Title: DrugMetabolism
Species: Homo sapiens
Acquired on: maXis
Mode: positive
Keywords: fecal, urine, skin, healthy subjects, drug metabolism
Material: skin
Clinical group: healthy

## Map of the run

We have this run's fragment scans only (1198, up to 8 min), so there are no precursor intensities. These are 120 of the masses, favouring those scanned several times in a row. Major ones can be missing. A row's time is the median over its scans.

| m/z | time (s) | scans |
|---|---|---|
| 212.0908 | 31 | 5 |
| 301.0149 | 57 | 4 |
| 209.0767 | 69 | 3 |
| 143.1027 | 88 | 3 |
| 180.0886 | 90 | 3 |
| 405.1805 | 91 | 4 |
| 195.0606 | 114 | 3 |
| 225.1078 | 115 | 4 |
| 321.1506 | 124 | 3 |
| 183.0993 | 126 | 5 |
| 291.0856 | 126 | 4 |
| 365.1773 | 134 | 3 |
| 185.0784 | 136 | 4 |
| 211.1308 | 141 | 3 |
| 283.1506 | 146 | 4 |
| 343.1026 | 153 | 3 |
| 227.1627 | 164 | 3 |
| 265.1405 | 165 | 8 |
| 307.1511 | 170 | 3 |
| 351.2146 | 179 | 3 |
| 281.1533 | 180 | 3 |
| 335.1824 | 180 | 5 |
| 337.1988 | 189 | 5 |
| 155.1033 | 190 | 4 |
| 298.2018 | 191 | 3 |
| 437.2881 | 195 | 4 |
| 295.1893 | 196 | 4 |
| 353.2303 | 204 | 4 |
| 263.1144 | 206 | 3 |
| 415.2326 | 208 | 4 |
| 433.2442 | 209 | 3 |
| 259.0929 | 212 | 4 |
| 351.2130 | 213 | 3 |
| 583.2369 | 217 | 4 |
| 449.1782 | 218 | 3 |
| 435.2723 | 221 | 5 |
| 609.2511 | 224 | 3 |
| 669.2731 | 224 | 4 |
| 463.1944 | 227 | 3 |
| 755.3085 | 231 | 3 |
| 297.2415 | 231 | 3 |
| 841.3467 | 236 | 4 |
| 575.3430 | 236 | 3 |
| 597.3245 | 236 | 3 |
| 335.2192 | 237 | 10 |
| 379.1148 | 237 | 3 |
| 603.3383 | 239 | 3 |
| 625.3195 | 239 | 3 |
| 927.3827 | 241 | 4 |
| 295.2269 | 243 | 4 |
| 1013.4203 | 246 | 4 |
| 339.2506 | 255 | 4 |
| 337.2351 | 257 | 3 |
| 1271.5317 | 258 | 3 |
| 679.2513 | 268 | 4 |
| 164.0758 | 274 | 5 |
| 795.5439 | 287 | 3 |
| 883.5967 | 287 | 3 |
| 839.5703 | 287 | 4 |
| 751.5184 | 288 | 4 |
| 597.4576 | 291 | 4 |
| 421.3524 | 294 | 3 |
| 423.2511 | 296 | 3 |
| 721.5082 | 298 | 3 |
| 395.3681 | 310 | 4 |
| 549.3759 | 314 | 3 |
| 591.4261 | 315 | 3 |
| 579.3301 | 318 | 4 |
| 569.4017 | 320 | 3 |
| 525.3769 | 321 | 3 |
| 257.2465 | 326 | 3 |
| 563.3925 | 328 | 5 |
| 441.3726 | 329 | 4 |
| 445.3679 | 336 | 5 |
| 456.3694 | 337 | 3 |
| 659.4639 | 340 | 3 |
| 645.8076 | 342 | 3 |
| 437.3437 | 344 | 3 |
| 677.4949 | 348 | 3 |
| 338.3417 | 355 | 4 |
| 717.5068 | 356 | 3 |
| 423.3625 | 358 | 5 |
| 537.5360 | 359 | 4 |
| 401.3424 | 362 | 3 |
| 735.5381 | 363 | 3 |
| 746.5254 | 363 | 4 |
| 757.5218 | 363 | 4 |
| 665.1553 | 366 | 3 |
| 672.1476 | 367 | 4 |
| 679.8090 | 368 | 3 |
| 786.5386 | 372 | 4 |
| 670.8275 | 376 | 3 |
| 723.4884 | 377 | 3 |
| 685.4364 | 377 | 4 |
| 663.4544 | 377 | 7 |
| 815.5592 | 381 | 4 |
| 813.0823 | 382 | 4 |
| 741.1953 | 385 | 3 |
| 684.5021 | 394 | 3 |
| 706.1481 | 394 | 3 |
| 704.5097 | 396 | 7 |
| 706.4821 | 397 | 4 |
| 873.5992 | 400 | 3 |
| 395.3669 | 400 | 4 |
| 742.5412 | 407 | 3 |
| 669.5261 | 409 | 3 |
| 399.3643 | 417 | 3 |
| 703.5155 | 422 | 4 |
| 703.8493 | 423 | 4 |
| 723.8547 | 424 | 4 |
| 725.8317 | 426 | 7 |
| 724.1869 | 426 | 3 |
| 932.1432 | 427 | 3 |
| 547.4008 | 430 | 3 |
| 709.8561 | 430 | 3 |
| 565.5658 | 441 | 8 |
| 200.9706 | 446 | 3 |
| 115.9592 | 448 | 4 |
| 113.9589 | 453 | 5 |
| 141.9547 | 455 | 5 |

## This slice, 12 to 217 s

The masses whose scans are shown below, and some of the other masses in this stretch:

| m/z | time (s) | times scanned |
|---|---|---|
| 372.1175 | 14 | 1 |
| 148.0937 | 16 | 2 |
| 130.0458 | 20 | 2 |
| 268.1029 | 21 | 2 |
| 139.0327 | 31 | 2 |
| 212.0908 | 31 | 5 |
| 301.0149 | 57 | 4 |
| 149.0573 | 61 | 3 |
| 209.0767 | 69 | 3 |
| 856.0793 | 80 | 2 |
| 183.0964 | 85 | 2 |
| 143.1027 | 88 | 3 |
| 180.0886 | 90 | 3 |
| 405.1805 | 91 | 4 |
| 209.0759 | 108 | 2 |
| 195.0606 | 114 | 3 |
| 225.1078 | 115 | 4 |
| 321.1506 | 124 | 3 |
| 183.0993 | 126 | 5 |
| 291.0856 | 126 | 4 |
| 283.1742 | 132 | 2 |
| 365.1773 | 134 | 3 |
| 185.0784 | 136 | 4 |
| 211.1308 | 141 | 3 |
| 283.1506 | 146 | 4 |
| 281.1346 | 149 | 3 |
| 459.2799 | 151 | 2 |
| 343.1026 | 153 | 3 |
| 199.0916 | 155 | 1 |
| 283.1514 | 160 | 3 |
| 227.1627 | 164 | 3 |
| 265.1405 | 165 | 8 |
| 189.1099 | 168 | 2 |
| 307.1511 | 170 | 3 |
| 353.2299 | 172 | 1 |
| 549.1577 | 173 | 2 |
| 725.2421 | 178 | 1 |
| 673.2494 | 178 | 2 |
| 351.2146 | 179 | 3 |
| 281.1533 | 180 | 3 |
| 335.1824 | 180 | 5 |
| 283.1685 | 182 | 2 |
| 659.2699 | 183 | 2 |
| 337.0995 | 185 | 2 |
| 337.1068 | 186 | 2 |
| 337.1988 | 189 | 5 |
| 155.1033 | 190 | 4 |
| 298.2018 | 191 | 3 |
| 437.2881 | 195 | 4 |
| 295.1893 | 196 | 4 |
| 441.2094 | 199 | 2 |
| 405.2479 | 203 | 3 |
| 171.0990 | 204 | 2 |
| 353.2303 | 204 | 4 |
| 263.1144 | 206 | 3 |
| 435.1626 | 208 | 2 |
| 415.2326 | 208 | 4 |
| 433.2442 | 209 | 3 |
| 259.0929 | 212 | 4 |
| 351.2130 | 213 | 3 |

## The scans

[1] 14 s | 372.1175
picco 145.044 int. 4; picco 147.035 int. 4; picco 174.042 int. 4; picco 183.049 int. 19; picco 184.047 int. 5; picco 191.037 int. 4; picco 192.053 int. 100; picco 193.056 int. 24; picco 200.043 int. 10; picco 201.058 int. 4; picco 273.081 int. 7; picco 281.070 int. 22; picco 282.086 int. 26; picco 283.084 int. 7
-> Neutral losses: C6H12O6 to 192.053. Formula candidates: C16H20F2N3O3S+ 0.29.

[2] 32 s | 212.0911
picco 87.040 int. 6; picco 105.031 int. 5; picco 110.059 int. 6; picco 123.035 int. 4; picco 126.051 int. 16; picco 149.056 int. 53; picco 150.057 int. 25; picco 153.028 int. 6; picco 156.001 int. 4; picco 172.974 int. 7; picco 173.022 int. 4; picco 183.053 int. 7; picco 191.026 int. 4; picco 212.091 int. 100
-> Tentative composition C10H14NO4+. A better scan would help confirm this.

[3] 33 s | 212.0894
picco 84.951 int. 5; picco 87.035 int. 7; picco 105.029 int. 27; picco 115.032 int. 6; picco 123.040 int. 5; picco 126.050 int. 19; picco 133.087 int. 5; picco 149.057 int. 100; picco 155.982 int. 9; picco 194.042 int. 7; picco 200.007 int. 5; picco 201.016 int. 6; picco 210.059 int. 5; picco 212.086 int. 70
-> Formula candidates: C10H14NO4+ 0.15.

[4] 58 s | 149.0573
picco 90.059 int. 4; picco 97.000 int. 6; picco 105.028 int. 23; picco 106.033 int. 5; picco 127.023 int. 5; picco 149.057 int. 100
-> Tentative composition C7H10NaO2+. A better scan would help confirm this.

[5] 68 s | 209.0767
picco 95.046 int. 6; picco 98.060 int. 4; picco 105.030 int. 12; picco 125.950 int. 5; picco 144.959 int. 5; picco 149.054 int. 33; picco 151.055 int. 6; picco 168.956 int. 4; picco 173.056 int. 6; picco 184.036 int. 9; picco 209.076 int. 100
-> Tentative composition C9H14NaO4+. A better scan would help confirm this.

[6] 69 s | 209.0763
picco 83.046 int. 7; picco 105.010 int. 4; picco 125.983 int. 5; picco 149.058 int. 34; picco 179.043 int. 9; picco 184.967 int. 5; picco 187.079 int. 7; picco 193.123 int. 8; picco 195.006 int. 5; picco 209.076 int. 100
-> Tentative composition C9H14NaO4+. A better scan would help confirm this.

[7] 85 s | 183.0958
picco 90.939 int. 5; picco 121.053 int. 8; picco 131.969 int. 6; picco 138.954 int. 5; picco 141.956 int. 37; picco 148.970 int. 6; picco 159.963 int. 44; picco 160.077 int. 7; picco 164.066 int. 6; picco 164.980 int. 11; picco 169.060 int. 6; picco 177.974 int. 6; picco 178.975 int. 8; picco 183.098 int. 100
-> Reads as inorganic or metal-containing ion. A better scan would help confirm this.

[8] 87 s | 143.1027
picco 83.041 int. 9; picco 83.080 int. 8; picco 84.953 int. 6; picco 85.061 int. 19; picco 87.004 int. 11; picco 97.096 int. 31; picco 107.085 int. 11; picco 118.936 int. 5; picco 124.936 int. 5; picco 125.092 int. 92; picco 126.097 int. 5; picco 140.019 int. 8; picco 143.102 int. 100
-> Tentative composition C6H16NaO2+. This ion alone may not settle the call.
Peak assignments: 143.102 C6H16NaO2+ precursor; 125.092 C6H14NaO+ loss of H2O

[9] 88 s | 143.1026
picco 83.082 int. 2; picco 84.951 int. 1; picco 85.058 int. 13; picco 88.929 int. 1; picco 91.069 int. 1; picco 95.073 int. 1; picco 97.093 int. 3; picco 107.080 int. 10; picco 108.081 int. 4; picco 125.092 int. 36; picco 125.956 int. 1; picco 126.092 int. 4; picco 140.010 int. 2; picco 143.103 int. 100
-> Tentative composition C6H16NaO2+. This ion alone may not settle the call.
Peak assignments: 143.103 C6H16NaO2+ precursor; 125.092 C6H14NaO+ loss of H2O

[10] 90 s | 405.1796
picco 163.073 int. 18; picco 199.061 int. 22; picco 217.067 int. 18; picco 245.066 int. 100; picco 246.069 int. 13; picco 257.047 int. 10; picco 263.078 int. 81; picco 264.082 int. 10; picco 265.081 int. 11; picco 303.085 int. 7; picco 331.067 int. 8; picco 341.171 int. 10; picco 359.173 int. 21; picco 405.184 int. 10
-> Tentative composition C24H25N2O4+. A better scan would help confirm this.
Peak assignments: 359.173 C23H23N2O2+ loss of CH2O2; 263.078 C16H11N2O2+ loss of C8H14O2; 163.073 C10H11O2+

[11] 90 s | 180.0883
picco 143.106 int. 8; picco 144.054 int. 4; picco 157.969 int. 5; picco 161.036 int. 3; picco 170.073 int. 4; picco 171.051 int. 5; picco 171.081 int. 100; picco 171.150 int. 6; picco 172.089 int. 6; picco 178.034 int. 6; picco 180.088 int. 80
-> Tentative composition C6H14NO5+. Possibly formed in the source. Much of the strong signal is not assigned to this ion.

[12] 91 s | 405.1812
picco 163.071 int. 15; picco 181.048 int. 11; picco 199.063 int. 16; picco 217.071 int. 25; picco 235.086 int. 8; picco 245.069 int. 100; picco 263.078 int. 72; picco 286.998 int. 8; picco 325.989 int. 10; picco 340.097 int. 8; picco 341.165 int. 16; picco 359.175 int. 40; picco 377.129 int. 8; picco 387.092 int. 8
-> Tentative composition C24H25N2O4+. A better scan would help confirm this.
Peak assignments: 359.175 C23H23N2O2+ loss of CH2O2; 341.165 C23H21N2O+ loss of CH2O2 + H2O; 263.078 C16H11N2O2+ loss of C8H14O2; 245.069 C16H9N2O+ loss of C8H16O3; 235.086 C15H11N2O+ loss of C9H14O3; 181.048 C9H9O4+; 163.071 C5H11N2O4+

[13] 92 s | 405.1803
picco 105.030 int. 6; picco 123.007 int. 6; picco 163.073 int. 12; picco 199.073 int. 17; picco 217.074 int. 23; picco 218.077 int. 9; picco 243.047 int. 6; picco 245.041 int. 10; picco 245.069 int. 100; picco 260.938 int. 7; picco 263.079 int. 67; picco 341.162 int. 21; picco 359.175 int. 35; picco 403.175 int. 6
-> Tentative composition C24H25N2O4+. A better scan would help confirm this.
Peak assignments: 359.175 C23H23N2O2+ loss of CH2O2; 341.162 C23H21N2O+ loss of CH2O2 + H2O; 263.079 C16H11N2O2+ loss of C8H14O2; 245.069 C16H9N2O+ loss of C8H16O3; 217.074 C15H9N2+ loss of C9H16O4; 199.073 C13H11O2+; 163.073 C10H11O2+; 105.030 C2H5N2O3+

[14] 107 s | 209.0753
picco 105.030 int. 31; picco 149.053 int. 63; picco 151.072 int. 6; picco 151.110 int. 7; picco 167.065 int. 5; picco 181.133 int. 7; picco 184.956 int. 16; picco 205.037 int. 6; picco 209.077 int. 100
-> Tentative composition C9H14NaO4+.

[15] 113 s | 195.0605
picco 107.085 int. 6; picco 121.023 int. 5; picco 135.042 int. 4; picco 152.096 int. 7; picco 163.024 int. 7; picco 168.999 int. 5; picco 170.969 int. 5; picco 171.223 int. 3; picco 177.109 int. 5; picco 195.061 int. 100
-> Tentative composition C8H12NaO4+. A better scan would help confirm this.

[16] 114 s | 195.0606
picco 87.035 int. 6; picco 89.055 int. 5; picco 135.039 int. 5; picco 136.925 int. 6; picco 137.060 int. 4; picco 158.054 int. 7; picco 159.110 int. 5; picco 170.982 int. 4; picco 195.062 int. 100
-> Tentative composition C8H12NaO4+. A better scan would help confirm this.

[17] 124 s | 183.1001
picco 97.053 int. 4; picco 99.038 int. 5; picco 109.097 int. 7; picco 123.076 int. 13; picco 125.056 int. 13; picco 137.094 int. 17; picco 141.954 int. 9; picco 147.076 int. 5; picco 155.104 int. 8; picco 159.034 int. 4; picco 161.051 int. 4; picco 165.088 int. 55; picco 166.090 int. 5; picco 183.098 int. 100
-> Neutral losses: H2O to 165.088, CO to 155.104, CH2O2 to 137.094.

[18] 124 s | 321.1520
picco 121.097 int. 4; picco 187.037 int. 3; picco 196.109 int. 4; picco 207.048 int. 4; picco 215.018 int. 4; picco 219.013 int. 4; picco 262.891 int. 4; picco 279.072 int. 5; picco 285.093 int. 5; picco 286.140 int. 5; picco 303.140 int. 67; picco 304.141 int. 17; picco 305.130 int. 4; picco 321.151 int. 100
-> Neutral losses: H2O to 303.140. Formula candidates: C13H22N4NaO4+ 0.09.

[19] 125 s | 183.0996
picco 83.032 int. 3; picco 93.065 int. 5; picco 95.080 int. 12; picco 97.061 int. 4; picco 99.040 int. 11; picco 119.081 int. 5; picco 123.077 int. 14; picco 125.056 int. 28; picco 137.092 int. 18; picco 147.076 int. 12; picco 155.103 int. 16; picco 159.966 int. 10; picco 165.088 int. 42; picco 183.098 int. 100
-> Neutral losses: H2O to 165.088, CO to 155.103, CH2O2 to 137.092, C2H4O2 to 123.077. Formula candidates: C8H16NaO3+ 0.20.

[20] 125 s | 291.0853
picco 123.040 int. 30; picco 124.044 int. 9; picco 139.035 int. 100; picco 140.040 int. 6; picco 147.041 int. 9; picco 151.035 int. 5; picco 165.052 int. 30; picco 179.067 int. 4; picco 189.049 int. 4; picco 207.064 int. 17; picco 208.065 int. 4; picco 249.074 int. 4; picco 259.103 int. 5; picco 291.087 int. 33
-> The ion is C15H15O6+. A better scan would help confirm this. Much of the strong signal is not assigned to this ion.

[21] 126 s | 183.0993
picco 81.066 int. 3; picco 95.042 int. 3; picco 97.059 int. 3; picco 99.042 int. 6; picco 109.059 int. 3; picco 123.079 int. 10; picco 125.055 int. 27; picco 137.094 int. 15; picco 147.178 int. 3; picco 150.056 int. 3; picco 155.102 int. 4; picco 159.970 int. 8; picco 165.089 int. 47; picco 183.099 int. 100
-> Tentative composition C10H15O3+.
Peak assignments: 183.099 C10H15O3+ precursor; 165.089 C10H13O2+ loss of H2O; 137.094 C9H13O+ loss of CH2O2; 123.079 C8H11O+ loss of C2H4O2; 99.042 C5H7O2+ loss of C5H8O

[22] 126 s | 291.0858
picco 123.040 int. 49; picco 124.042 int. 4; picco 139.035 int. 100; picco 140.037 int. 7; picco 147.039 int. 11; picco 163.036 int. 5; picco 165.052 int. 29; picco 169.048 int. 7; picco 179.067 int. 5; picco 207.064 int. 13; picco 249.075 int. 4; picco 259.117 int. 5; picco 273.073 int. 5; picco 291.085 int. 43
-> The ion is C15H15O6+. A better scan would help confirm this. Much of the strong signal is not assigned to this ion.

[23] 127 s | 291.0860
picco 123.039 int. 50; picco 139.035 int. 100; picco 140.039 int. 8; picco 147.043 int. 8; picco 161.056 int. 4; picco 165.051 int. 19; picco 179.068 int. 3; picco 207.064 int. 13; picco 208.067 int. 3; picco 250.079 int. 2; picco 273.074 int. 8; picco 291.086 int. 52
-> The ion is C15H15O6+. A better scan would help confirm this. Much of the strong signal is not assigned to this ion.

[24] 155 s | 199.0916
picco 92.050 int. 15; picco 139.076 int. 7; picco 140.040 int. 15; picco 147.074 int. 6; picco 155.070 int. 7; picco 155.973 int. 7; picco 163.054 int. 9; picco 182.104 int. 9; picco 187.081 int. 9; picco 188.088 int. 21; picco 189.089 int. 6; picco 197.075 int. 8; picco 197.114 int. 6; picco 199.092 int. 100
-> Low-mass fragments fit 147.074 C5H11N2O3+, 92.050 C6H6N+.

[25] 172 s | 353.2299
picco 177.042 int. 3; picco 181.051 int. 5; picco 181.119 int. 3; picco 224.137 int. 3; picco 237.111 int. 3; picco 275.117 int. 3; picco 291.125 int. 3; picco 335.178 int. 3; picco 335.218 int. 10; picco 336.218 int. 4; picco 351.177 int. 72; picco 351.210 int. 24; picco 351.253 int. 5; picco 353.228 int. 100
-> Tentative composition C20H33O5+. This spectrum alone may not be enough to confirm it.

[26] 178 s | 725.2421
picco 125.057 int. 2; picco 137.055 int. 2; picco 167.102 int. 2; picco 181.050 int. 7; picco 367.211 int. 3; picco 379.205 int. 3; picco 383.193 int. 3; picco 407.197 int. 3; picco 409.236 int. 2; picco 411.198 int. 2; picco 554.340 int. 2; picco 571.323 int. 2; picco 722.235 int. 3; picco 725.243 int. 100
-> Tentative composition C35H42NaO15+.
Peak assignments: 725.243 C35H42NaO15+ precursor; 181.050 C9H9O4+; 167.102 C8H16NaO2+; 125.057 C5H10NaO2+

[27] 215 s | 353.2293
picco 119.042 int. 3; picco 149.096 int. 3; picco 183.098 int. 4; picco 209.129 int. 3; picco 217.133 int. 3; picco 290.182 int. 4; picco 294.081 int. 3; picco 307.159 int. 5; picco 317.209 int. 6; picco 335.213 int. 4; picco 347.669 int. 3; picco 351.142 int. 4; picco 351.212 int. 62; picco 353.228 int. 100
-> Tentative composition C20H33O5+. This ion alone may not settle the call.

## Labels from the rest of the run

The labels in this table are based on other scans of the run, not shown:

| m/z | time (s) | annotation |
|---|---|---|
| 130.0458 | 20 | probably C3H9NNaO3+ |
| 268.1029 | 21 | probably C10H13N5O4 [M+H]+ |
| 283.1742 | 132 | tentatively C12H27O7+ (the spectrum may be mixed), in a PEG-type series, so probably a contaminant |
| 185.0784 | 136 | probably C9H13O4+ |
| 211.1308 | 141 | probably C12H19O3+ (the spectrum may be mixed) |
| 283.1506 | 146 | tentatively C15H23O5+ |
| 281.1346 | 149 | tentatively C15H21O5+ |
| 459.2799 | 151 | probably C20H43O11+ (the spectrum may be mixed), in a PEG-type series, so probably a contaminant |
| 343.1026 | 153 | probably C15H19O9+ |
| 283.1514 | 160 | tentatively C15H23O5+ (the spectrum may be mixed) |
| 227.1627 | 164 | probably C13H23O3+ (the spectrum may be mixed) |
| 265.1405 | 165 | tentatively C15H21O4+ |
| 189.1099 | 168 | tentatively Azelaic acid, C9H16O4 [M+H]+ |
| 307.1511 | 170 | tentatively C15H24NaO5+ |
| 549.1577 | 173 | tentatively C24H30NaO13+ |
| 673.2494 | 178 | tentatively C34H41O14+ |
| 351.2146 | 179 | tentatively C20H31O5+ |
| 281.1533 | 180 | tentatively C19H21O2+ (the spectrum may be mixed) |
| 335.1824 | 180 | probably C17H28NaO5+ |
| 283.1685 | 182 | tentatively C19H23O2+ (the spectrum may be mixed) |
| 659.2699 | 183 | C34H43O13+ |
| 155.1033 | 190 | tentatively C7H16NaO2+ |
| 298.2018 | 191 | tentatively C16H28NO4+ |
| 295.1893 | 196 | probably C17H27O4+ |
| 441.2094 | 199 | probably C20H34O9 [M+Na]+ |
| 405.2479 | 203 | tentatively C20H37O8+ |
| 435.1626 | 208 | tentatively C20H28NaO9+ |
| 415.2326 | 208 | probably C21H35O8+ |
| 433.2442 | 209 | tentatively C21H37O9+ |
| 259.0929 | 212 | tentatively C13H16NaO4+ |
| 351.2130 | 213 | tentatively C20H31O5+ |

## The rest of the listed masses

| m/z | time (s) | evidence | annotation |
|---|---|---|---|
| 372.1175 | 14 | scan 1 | not assigned |
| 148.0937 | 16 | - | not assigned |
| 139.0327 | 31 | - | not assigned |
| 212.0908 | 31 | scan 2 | tentatively C10H14NO4+ |
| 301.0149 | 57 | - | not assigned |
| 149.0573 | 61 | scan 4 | tentatively C7H10NaO2+ |
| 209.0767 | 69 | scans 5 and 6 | tentatively C9H14NaO4+ |
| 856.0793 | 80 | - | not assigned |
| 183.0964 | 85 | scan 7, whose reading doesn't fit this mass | not assigned |
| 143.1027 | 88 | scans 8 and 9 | tentatively C6H16NaO2+ |
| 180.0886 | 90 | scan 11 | tentatively C6H14NO5+ (the spectrum may be mixed) |
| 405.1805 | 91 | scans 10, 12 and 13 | tentatively C24H25N2O4+ |
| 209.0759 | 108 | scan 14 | tentatively C9H14NaO4+ |
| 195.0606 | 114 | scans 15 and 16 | tentatively C8H12NaO4+ |
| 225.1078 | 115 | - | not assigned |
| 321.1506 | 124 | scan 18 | not assigned |
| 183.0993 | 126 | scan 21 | tentatively C10H15O3+ |
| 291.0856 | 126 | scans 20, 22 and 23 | probably C15H15O6+ (the spectrum may be mixed) |
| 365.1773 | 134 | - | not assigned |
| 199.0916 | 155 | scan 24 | not assigned |
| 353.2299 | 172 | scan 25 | tentatively C20H33O5+ |
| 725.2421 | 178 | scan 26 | tentatively C35H42NaO15+ |
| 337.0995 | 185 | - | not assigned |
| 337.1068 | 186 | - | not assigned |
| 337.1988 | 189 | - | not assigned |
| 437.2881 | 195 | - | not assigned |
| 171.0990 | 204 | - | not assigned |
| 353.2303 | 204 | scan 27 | tentatively C20H33O5+ |
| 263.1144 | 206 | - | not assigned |